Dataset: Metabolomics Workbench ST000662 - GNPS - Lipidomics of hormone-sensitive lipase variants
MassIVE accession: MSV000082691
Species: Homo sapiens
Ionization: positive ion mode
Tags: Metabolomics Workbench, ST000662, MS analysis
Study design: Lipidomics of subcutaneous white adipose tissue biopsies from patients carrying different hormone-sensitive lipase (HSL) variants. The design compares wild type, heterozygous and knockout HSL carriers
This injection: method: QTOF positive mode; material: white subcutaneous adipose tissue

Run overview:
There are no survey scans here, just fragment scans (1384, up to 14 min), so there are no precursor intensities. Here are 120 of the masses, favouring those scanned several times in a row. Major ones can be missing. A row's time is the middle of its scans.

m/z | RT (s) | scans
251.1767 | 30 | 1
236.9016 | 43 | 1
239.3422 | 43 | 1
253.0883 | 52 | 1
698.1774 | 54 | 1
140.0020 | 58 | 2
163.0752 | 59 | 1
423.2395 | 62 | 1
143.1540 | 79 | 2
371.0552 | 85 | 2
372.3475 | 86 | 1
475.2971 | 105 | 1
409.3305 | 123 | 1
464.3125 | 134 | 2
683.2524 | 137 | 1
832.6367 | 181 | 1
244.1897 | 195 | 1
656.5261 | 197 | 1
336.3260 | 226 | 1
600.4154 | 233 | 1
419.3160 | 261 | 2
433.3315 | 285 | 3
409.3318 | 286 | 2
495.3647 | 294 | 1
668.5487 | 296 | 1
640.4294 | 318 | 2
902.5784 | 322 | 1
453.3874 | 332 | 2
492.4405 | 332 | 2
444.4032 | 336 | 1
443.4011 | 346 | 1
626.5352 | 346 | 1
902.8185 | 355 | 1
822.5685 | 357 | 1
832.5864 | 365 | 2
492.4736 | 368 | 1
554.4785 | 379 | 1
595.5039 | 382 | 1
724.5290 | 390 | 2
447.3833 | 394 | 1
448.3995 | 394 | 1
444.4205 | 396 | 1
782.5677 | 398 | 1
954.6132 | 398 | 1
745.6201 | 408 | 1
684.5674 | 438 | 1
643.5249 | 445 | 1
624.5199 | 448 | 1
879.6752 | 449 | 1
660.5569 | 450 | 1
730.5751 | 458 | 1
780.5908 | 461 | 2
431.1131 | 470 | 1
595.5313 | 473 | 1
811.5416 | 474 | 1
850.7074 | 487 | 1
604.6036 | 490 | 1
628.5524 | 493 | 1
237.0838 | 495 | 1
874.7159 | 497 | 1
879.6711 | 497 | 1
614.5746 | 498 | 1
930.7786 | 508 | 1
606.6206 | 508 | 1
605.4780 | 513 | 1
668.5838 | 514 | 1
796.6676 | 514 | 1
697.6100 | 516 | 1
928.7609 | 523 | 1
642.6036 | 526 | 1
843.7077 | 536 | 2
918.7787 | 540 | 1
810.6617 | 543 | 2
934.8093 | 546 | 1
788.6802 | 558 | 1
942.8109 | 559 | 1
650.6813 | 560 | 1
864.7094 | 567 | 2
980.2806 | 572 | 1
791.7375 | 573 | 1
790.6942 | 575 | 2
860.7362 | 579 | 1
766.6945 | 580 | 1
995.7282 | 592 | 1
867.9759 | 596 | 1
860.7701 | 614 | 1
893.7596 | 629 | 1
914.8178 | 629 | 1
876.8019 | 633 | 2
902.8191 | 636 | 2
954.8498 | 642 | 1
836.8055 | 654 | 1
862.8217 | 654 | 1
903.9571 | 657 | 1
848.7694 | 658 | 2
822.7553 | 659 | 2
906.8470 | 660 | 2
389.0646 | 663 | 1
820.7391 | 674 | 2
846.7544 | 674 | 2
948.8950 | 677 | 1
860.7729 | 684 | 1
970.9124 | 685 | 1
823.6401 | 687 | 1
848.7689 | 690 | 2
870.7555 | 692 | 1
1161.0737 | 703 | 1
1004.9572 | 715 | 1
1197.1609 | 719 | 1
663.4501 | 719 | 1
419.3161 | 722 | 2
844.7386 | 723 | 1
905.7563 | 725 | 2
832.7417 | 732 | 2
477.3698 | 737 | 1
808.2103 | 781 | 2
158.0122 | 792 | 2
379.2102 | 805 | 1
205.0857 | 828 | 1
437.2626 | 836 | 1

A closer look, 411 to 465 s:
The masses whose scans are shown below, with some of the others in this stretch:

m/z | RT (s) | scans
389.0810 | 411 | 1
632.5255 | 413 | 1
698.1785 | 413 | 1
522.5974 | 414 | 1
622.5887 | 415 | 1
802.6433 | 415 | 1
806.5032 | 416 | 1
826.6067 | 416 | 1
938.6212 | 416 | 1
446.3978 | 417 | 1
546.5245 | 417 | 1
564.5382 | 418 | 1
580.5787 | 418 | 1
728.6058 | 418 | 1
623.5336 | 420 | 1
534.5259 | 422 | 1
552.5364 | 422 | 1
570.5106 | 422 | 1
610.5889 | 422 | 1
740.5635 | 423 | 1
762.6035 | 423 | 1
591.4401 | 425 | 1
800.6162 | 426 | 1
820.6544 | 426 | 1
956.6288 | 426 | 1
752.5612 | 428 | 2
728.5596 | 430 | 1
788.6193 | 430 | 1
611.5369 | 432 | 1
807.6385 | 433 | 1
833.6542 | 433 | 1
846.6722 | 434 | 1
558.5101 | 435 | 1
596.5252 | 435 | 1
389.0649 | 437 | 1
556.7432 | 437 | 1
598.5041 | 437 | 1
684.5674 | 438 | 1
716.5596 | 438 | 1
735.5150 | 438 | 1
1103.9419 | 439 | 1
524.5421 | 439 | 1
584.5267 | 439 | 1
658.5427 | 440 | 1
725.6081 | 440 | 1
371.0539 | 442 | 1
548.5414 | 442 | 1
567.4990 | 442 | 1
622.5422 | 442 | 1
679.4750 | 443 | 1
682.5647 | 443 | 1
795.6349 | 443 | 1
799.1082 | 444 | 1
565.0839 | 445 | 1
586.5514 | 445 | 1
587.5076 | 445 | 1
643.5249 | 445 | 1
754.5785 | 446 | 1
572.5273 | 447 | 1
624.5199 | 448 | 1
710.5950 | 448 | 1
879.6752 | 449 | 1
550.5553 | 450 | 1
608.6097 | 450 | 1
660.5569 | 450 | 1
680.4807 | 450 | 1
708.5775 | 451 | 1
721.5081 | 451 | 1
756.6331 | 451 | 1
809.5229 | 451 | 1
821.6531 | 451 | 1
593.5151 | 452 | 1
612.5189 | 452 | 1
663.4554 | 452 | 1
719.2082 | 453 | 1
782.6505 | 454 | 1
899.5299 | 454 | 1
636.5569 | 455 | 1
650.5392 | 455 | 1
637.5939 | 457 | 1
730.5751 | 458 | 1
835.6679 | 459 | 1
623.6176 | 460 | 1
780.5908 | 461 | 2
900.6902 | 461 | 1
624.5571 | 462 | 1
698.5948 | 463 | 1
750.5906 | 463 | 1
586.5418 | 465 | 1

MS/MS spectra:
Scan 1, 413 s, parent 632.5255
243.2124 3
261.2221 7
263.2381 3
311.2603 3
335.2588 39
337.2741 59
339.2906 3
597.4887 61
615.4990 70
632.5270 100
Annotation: Lipid: DG 18:2_18:3 (C39H66O5, [M+NH4]+).
Fragment ions:
  615.4990 C39H67O5+ (NH3 lost)
  597.4887 C39H65O4+ (H2O + NH3 lost)
  337.2741 C21H37O3+
  335.2588 C21H35O3+
  261.2221 C18H29O+
  243.2124 C18H27+

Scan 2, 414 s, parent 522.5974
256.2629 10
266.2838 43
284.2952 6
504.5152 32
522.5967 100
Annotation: Best ion formula, uncertain: C36H76N+.

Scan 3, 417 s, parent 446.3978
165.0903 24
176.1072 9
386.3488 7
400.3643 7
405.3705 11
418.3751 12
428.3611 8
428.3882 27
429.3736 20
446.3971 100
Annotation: Neutral losses: NH3 to 429.3736, H2O to 428.3882. Ranked ion formulas (unconfirmed): C29H52NO2+ 0.90. Assuming C29H52NO2+: assigned product ions: 429.3736 C29H49O2+, 428.3882 C29H50NO+, 405.3705 C27H49O2+, 176.1072 C11H14NO+, 165.0903 C10H13O2+. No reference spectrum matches.

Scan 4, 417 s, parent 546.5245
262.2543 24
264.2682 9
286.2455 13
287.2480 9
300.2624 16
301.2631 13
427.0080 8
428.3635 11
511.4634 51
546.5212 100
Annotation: Composition C36H68NO2+; not identified further. A better scan would help confirm this.

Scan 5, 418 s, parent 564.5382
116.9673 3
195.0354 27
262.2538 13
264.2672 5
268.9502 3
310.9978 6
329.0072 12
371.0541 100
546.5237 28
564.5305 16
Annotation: Best ion formula, uncertain: C36H70NO3+. A better scan would help confirm this. Some main peaks are unassigned, so the spectrum may be mixed.

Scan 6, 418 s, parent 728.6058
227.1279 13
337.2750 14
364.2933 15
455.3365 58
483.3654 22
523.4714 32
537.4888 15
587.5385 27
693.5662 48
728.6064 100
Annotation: Ion C42H82NO8+, likely [M+NH4]+ of C42H78O8; structure open.
Fragment ions:
  728.6064 C42H82NO8+ precursor
  693.5662 C42H77O7+ (H2O + NH3 lost)
  587.5385 C39H71O3+
  537.4888 C34H65O4+
  523.4714 C33H63O4+
  483.3654 C28H51O6+
  455.3365 C26H47O6+
  337.2750 C21H37O3+
  227.1279 C12H19O4+

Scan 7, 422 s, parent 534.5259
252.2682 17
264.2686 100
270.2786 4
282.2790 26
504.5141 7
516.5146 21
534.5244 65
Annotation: Composition C35H68NO2+; not identified further.
Fragment ions:
  534.5244 C35H68NO2+ precursor
  516.5146 C35H66NO+ (H2O lost)
  504.5141 C34H66NO+ (CH2O lost)
  282.2790 C18H36NO+
  264.2686 C18H34N+
  252.2682 C17H34N+

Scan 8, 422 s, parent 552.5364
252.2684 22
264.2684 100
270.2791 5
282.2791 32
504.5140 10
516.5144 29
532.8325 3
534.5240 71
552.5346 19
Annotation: Level 3: Cer 18:1;O2/17:0 | C35H69NO3 | [M+H]+. Double-bond positions are not determined.
Fragment ions:
  552.5346 C35H70NO3+ precursor
  534.5240 C35H68NO2+ (H2O lost)
  516.5144 C35H66NO+ (2 H2O lost)
  504.5140 C34H66NO+ (CH4O2 lost)
  282.2791 C18H36NO+
  270.2791 C17H36NO+
  264.2684 C18H34N+
  252.2684 C17H34N+

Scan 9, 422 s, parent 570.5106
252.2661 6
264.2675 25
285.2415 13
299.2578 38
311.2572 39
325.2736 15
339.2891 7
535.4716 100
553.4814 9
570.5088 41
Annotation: Composition C34H68NO5+; not identified further. Likely class: Glycerolipids.
Fragment ions:
  570.5088 C34H68NO5+ precursor
  553.4814 C34H65O5+ (NH3 lost)
  535.4716 C34H63O4+ (H2O + NH3 lost)
  339.2891 C21H39O3+
  325.2736 C20H37O3+
  311.2572 C19H35O3+
  299.2578 C18H35O3+
  285.2415 C17H33O3+
  264.2675 C18H34N+

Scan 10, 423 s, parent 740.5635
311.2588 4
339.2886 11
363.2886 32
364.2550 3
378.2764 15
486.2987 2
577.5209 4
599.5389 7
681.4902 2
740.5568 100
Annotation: Best ion formula, uncertain: C42H79NO7P+.
Fragment ions:
  740.5568 C42H79NO7P+ precursor
  681.4902 C39H70O7P+ (C3H9N lost)
  599.5389 C40H71O3+
  577.5209 C37H69O4+
  486.2987 C25H45NO6P+
  378.2764 C19H41NO4P+
  363.2886 C23H39O3+
  339.2886 C21H39O3+
  311.2588 C19H35O3+

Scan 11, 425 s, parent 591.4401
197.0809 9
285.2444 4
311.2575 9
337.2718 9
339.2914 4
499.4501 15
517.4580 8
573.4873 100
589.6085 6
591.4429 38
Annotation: Composition C34H64KO5+; not identified further. This ion alone may not settle the call.

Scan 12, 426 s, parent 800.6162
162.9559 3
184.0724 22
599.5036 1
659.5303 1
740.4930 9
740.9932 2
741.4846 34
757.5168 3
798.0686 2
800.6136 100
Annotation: Composition C45H87NO8P+; not identified further.

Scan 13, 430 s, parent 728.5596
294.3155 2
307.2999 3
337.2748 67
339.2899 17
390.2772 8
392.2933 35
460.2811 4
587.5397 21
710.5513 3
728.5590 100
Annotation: A weak lead: PE O-36:3, C41H78NO7P, [M+H]+.
Fragment ions:
  728.5590 C41H79NO7P+ precursor
  710.5513 C41H77NO6P+ (H2O lost)
  587.5397 C39H71O3+
  460.2811 C23H43NO6P+
  339.2899 C21H39O3+
  337.2748 C21H37O3+
  307.2999 C21H39O+

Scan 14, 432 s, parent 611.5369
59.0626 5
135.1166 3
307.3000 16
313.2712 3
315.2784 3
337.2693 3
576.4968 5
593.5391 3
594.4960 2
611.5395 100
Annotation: Neutral losses: H2O + NH3 to 576.4968. Small ions: 135.1166 C10H15+. Formula: undetermined. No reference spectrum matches.

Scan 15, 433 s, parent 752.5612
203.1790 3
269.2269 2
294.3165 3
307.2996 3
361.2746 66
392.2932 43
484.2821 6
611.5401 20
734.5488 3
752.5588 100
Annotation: Lipid PE O-38:5 (C43H78NO7P, [M+H]+); chains and positions are not fixed.
Fragment ions:
  752.5588 C43H79NO7P+ precursor
  734.5488 C43H77NO6P+ (H2O lost)
  611.5401 C41H71O3+
  484.2821 C25H43NO6P+
  361.2746 C23H37O3+
  294.3165 C20H40N+
  203.1790 C15H23+

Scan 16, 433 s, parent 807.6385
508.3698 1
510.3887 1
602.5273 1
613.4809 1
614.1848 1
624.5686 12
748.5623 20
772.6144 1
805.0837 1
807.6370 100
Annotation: Likely the lipid SM 40:2;O2 (C45H89N2O6P, [M+Na]+). A better scan would help confirm this.
Fragment ions:
  807.6370 C45H89N2NaO6P+ precursor
  748.5623 C42H80NNaO6P+ (C3H9N lost)

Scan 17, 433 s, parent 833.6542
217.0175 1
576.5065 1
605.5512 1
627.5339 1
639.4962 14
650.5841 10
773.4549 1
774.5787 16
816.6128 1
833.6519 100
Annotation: Likely the lipid SM 42:3;O2 (C47H91N2O6P, [M+Na]+).
Fragment ions:
  833.6519 C47H91N2NaO6P+ precursor
  774.5787 C44H82NNaO6P+ (C3H9N lost)

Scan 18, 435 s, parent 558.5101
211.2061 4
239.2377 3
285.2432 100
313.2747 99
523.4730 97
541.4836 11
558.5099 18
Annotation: The fragments point to diacylglycerol: DG 14:0_16:0, C33H64O5, [M+NH4]+. Branching and the place of the chain on the backbone are not determined.
Fragment ions:
  558.5099 C33H68NO5+ precursor
  541.4836 C33H65O5+ (NH3 lost)
  523.4730 C33H63O4+ (H2O + NH3 lost)
  313.2747 C19H37O3+
  285.2432 C17H33O3+
  211.2061 C14H27O+

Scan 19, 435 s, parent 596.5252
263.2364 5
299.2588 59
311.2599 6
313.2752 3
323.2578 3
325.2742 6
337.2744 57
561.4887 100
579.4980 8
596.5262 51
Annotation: The fragments point to diacylglycerol: DG 15:0_18:2, C36H66O5, [M+NH4]+.
Fragment ions:
  596.5262 C36H70NO5+ precursor
  579.4980 C36H67O5+ (NH3 lost)
  561.4887 C36H65O4+ (H2O + NH3 lost)
  337.2744 C21H37O3+
  325.2742 C20H37O3+
  311.2599 C19H35O3+
  299.2588 C18H35O3+
  263.2364 C18H31O+

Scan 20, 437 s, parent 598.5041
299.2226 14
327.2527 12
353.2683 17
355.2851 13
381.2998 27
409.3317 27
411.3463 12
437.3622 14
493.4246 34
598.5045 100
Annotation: Lipid: TG 32:1 (C35H64O6, [M+NH4]+). Sum composition; the individual chains are not resolved.
Fragment ions:
  598.5045 C35H68NO6+ precursor
  493.4246 C31H57O4+
  437.3622 C27H49O4+
  411.3463 C25H47O4+
  409.3317 C25H45O4+
  381.2998 C23H41O4+
  355.2851 C21H39O4+
  353.2683 C21H37O4+
  327.2527 C19H35O4+
  299.2226 C17H31O4+

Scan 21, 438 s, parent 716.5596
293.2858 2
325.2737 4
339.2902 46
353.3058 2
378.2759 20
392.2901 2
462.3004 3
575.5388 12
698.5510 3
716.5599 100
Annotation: Ion C40H79NO7P+, likely [M+H]+ of C40H78NO7P; structure open. Likely class: Glycerophospholipids.
Fragment ions:
  716.5599 C40H79NO7P+ precursor
  698.5510 C40H77NO6P+ (H2O lost)
  575.5388 C38H71O3+
  462.3004 C23H45NO6P+
  392.2901 C20H43NO4P+
  378.2759 C19H41NO4P+
  353.3058 C22H41O3+
  339.2902 C21H39O3+
  325.2737 C20H37O3+
  293.2858 C20H37O+

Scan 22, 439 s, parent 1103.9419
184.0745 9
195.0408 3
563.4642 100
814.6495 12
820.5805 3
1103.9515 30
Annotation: Elutes with scan 18, and together they fit one molecule, C33H64O5, as [M+NH4]+ there and [2M+Na]+ here. That would make the ion C66H128NaO10+.

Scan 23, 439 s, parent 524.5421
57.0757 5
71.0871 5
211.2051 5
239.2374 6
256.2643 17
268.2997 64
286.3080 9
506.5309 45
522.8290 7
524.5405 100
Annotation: Ion C34H70NO2+, likely [M+H]+ of C34H69NO2; structure open.
Fragment ions:
  524.5405 C34H70NO2+ precursor
  506.5309 C34H68NO+ (H2O lost)
  268.2997 C18H38N+
  256.2643 C16H34NO+
  239.2374 C16H31O+
  211.2051 C14H27O+

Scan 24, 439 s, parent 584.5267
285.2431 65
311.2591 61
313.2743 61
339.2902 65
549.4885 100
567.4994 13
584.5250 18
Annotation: Level 3: DG 32:1 | C35H66O5 | [M+NH4]+.
Fragment ions:
  584.5250 C35H70NO5+ precursor
  567.4994 C35H67O5+ (NH3 lost)
  549.4885 C35H65O4+ (H2O + NH3 lost)
  339.2902 C21H39O3+
  313.2743 C19H37O3+
  311.2591 C19H35O3+
  285.2431 C17H33O3+

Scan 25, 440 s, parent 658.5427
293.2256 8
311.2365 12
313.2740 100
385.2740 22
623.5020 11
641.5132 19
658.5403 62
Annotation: Lipid: DG 16:0_22:6 (C41H68O5, [M+NH4]+).
Fragment ions:
  658.5403 C41H72NO5+ precursor
  641.5132 C41H69O5+ (NH3 lost)
  623.5020 C41H67O4+ (H2O + NH3 lost)
  385.2740 C25H37O3+
  313.2740 C19H37O3+
  311.2365 C22H31O+
  293.2256 C22H29+

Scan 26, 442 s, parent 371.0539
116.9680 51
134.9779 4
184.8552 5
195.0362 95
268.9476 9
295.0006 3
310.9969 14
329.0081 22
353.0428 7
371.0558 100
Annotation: Likely metal adduct ion.

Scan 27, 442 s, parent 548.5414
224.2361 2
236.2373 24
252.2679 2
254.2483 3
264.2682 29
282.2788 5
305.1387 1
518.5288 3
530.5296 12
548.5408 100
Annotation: Level 3: Cer 36:1;O2 | C36H71NO3 | [M+H-H2O]+. Only the total of carbons and double bonds is known.
Fragment ions:
  548.5408 C36H70NO2+ precursor
  530.5296 C36H68NO+ (H2O lost)
  518.5288 C35H68NO+ (CH2O lost)
  282.2788 C18H36NO+
  264.2682 C18H34N+
  254.2483 C16H32NO+
  252.2679 C17H34N+
  236.2373 C16H30N+
  224.2361 C15H30N+

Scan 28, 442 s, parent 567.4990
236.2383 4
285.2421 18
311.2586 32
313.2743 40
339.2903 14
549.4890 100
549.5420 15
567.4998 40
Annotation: Elutes with scan 24, and together they fit one molecule, C35H66O5, as [M+NH4]+ there and [M+H]+ here. That would make the ion C35H67O5+.
Fragment ions:
  567.4998 C35H67O5+ precursor
  549.4890 C35H65O4+ (H2O lost)
  339.2903 C21H39O3+
  313.2743 C19H37O3+
  311.2586 C19H35O3+
  285.2421 C17H33O3+

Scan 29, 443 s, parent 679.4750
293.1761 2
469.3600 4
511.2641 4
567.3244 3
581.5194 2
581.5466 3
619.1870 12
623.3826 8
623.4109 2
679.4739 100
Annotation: Comes out with scan 25, and the two masses fit one molecule, C41H68O5, as [M+NH4]+ there and [M+K]+ here. So this ion is probably C41H68KO5+.

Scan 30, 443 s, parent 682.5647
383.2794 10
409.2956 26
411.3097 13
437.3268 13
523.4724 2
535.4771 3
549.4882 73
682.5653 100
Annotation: Best ion formula, uncertain: C40H76NO7+.
Fragment ions:
  682.5653 C40H76NO7+ precursor
  549.4882 C35H65O4+
  437.3268 C26H45O5+
  411.3097 C24H43O5+
  409.2956 C24H41O5+
  383.2794 C22H39O5+

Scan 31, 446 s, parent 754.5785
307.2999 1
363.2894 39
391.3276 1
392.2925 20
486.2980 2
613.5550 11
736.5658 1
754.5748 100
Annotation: A weak lead: PE O-38:4, C43H80NO7P, [M+H]+.
Fragment ions:
  754.5748 C43H81NO7P+ precursor
  613.5550 C41H73O3+
  486.2980 C25H45NO6P+
  363.2894 C23H39O3+

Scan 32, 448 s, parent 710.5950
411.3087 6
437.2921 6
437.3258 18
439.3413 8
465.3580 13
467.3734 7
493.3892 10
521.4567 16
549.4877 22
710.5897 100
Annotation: Best ion formula, uncertain: C42H80NO7+.
Fragment ions:
  710.5897 C42H80NO7+ precursor
  549.4877 C35H65O4+
  521.4567 C33H61O4+
  493.3892 C30H53O5+
  467.3734 C28H51O5+
  465.3580 C28H49O5+
  439.3413 C26H47O5+
  437.3258 C26H45O5+
  411.3087 C24H43O5+

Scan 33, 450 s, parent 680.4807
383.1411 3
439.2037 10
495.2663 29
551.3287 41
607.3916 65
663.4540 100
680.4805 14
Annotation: Likely Tris(2,4-di-tert-butylphenyl)phosphate, CC(C)(C)c1ccc(OP(=O)(Oc2ccc(C(C)(C)C)cc2C(C)(C)C)Oc2ccc(C(C)(C)C)cc2C(C)(C)C)c(C(C)(C)C)c1 (C42H63O4P, [M+NH4]+).
Fragment ions:
  680.4805 C42H67NO4P+ precursor
  663.4540 C42H64O4P+ (NH3 lost)
  607.3916 C38H56O4P+ (C4H11N lost)
  551.3287 C34H48O4P+
  495.2663 C30H40O4P+
  439.2037 C26H32O4P+
Ranked candidates for C42H63O4P [M+NH4]+:
  Tris(2,4-di-tert-butylphenyl)phosphate, CC(C)(C)c1ccc(OP(=O)(Oc2ccc(C(C)(C)C)cc2C(C)(C)C)Oc2ccc(C(C)(C)C)cc2C(C)(C)C)c(C(C)(C)C)c1: 0.73
  tris(3,5-ditert-butylphenyl) phosphate, CC(C)(C)c1cc(OP(=O)(Oc2cc(C(C)(C)C)cc(C(C)(C)C)c2)Oc2cc(C(C)(C)C)cc(C(C)(C)C)c2)cc(C(C)(C)C)c1: 0.04
  other: 0.23

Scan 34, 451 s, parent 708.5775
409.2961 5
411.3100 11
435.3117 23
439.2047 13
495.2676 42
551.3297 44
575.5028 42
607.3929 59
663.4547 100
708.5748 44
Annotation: Composition C42H78NO7+; not identified further. A better scan would help confirm this. Some main peaks are unassigned, so the spectrum may be mixed.

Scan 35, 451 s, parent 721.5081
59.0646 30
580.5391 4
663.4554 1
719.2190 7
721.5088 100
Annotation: Best ion formula, uncertain: C44H70N2O4P+. This ion alone may not settle the call.

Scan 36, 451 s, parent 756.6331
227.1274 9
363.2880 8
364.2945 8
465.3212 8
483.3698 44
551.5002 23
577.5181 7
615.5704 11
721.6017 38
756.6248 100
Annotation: Ion C44H86NO8+, likely [M+NH4]+ of C44H82O8; structure open. Likely class: Glycerolipids.
Fragment ions:
  721.6017 C44H81O7+ (H2O + NH3 lost)
  615.5704 C41H75O3+
  577.5181 C37H69O4+
  551.5002 C35H67O4+
  483.3698 C28H51O6+
  363.2880 C23H39O3+
  227.1274 C12H19O4+

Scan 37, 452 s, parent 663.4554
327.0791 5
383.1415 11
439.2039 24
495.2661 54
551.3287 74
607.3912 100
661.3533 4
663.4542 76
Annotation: Elutes with scan 33, and the two masses fit one molecule, C42H63O4P, as [M+NH4]+ there and [M+H]+ here. [M+H]+ of Tris(2,4-di-tert-butylphenyl)phosphate (C42H63O4P); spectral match. CC(C)(C)c1ccc(OP(=O)(Oc2ccc(C(C)(C)C)cc2C(C)(C)C)Oc2ccc(C(C)(C)C)cc2C(C)(C)C)c(C(C)(C)C)c1 Regioisomers cannot be ruled out by MS2.
Fragment ions:
  663.4542 C42H64O4P+ precursor
  607.3912 C38H56O4P+ (C4H8 lost)
  551.3287 C34H48O4P+
  495.2661 C30H40O4P+
  439.2039 C26H32O4P+
  383.1415 C22H24O4P+

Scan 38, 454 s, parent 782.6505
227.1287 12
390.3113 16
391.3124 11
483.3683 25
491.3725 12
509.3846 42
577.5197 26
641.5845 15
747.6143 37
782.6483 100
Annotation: Best ion formula, uncertain: C46H88NO8+.
Fragment ions:
  782.6483 C46H88NO8+ precursor
  747.6143 C46H83O7+ (H2O + NH3 lost)
  641.5845 C43H77O3+
  577.5197 C37H69O4+
  509.3846 C30H53O6+
  483.3683 C28H51O6+
  390.3113 C25H42O3+•
  227.1287 C12H19O4+

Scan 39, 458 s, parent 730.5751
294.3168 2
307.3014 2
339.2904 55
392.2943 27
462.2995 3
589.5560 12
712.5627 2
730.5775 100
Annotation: A weak lead: PE O-36:2, C41H80NO7P, [M+H]+.
Fragment ions:
  730.5775 C41H81NO7P+ precursor
  589.5560 C39H73O3+
  462.2995 C23H45NO6P+
  339.2904 C21H39O3+

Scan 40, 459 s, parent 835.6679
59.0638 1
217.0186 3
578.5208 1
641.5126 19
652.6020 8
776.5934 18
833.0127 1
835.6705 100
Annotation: Composition C47H93N2NaO6P+; not identified further.
Fragment ions:
  835.6705 C47H93N2NaO6P+ precursor
  776.5934 C44H84NNaO6P+ (C3H9N lost)

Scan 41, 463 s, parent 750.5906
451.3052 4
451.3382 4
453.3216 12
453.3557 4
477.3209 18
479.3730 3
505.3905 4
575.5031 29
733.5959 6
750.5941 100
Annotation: Best ion formula, uncertain: C44H80NO8+.
Fragment ions:
  750.5941 C44H80NO8+ precursor
  575.5031 C37H67O4+
  505.3905 C31H53O5+
  479.3730 C29H51O5+
  477.3209 C28H45O6+
  453.3557 C27H49O5+
  453.3216 C26H45O6+
  451.3052 C26H43O6+

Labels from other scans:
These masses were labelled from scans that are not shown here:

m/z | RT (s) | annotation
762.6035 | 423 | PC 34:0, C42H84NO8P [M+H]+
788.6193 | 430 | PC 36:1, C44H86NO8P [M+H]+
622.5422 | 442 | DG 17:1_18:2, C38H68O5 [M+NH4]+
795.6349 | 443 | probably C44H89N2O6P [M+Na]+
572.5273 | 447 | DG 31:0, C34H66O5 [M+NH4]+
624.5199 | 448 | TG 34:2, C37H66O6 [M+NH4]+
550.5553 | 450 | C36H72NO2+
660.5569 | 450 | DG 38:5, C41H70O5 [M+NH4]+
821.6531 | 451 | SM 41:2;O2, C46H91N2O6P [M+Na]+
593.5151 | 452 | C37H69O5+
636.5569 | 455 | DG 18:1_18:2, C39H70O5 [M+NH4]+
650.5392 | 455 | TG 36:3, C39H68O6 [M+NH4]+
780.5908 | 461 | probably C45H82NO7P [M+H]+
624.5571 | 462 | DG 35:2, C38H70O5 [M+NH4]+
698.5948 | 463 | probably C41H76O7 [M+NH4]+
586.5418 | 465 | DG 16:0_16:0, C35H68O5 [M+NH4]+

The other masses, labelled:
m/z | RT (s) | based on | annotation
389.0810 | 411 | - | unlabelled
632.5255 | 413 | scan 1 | DG 18:2_18:3, C39H66O5 [M+NH4]+
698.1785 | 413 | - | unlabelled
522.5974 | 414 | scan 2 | tentatively C36H76N+
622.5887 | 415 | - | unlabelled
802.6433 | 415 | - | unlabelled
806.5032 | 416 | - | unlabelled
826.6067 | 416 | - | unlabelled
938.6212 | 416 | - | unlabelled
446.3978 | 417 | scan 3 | unlabelled
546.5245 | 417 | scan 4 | probably C36H68NO2+
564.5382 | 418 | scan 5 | tentatively C36H70NO3+ (the spectrum may be mixed)
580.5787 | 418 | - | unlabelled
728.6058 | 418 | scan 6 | probably C42H78O8 [M+NH4]+
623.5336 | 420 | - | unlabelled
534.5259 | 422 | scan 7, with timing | probably [M+H-H2O]+ of the molecule that gives 552.5364 (Cer 18:1;O2/17:0)
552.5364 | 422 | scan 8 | Cer 18:1;O2/17:0, C35H69NO3 [M+H]+
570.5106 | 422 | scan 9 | C34H68NO5+
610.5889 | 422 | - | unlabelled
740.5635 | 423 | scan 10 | tentatively C42H79NO7P+
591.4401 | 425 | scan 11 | probably C34H64KO5+
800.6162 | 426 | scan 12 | probably C45H87NO8P+
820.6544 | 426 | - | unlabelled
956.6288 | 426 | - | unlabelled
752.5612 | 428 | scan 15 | PE O-38:5, C43H78NO7P [M+H]+
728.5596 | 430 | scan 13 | tentatively PE O-36:3, C41H78NO7P [M+H]+
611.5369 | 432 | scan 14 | unlabelled
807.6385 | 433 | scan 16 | likely SM 40:2;O2, C45H89N2O6P [M+Na]+
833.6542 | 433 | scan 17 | likely SM 42:3;O2, C47H91N2O6P [M+Na]+
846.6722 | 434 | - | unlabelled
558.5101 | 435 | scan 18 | DG 14:0_16:0, C33H64O5 [M+NH4]+
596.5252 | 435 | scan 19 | DG 15:0_18:2, C36H66O5 [M+NH4]+
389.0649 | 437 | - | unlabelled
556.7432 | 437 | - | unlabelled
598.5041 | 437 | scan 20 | TG 32:1, C35H64O6 [M+NH4]+
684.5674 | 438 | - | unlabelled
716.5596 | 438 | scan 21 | probably C40H78NO7P [M+H]+
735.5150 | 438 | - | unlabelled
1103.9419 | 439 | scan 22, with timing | probably [2M+Na]+ of the molecule that gives 558.5101 (DG 14:0_16:0)
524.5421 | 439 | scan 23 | probably C34H69NO2 [M+H]+
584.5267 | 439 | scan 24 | DG 32:1, C35H66O5 [M+NH4]+
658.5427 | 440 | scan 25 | DG 16:0_22:6, C41H68O5 [M+NH4]+
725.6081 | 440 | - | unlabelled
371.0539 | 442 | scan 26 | probably a metal adduct ion
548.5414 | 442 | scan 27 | Cer 36:1;O2, C36H71NO3 [M+H-H2O]+
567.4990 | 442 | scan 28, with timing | probably [M+H]+ of the molecule that gives 584.5267 (DG 32:1)
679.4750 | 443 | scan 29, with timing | probably [M+K]+ of the molecule that gives 658.5427 (DG 16:0_22:6)
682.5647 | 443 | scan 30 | tentatively C40H76NO7+
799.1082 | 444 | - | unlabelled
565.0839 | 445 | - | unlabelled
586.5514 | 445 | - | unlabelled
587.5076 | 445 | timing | probably [M+H-H2O]+ of the molecule that gives 622.5422 (DG 17:1_18:2)
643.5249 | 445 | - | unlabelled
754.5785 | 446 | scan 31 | tentatively PE O-38:4, C43H80NO7P [M+H]+
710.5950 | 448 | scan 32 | tentatively C42H80NO7+
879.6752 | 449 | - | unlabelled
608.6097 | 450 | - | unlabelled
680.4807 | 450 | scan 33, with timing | probably [M+NH4]+ of the molecule that gives 663.4554 (putatively Tris(2,4-di-tert-butylphenyl)phosphate), usually a lab contaminant
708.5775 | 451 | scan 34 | probably C42H78NO7+ (the spectrum may be mixed)
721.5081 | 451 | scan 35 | tentatively C44H70N2O4P+
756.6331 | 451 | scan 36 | probably C44H82O8 [M+NH4]+
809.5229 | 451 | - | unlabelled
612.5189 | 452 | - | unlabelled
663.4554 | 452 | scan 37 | putatively Tris(2,4-di-tert-butylphenyl)phosphate, C42H63O4P [M+H]+, usually a lab contaminant
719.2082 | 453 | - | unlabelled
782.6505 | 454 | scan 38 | tentatively C46H88NO8+
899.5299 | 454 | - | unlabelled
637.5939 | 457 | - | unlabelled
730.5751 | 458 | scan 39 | tentatively PE O-36:2, C41H80NO7P [M+H]+
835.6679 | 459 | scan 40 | C47H93N2NaO6P+
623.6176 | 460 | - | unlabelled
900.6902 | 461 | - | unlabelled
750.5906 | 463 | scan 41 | tentatively C44H80NO8+

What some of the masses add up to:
- At 422 s, 2 masses probably come from one molecule, Cer 18:1;O2/17:0 (C35H69NO3): 552.5364 [M+H]+ and 534.5259 [M+H-H2O]+.
- At 435 s, 2 masses probably come from one molecule, DG 14:0_16:0 (C33H64O5): 558.5101 [M+NH4]+ and 1103.9419 [2M+Na]+.
- At 439 s, 2 masses probably come from one molecule, DG 32:1 (C35H66O5): 584.5267 [M+NH4]+ and 567.4990 [M+H]+.
- At 440 s, 2 masses probably come from one molecule, DG 16:0_22:6 (C41H68O5): 658.5427 [M+NH4]+ and 679.4750 [M+K]+.
- At 442 s, 2 masses probably come from one molecule, DG 17:1_18:2 (C38H68O5): 622.5422 [M+NH4]+ and 587.5076 [M+H-H2O]+.
- At 452 s, 2 masses probably come from one molecule, putatively Tris(2,4-di-tert-butylphenyl)phosphate (C42H63O4P), usually a lab contaminant: 663.4554 [M+H]+ and 680.4807 [M+NH4]+.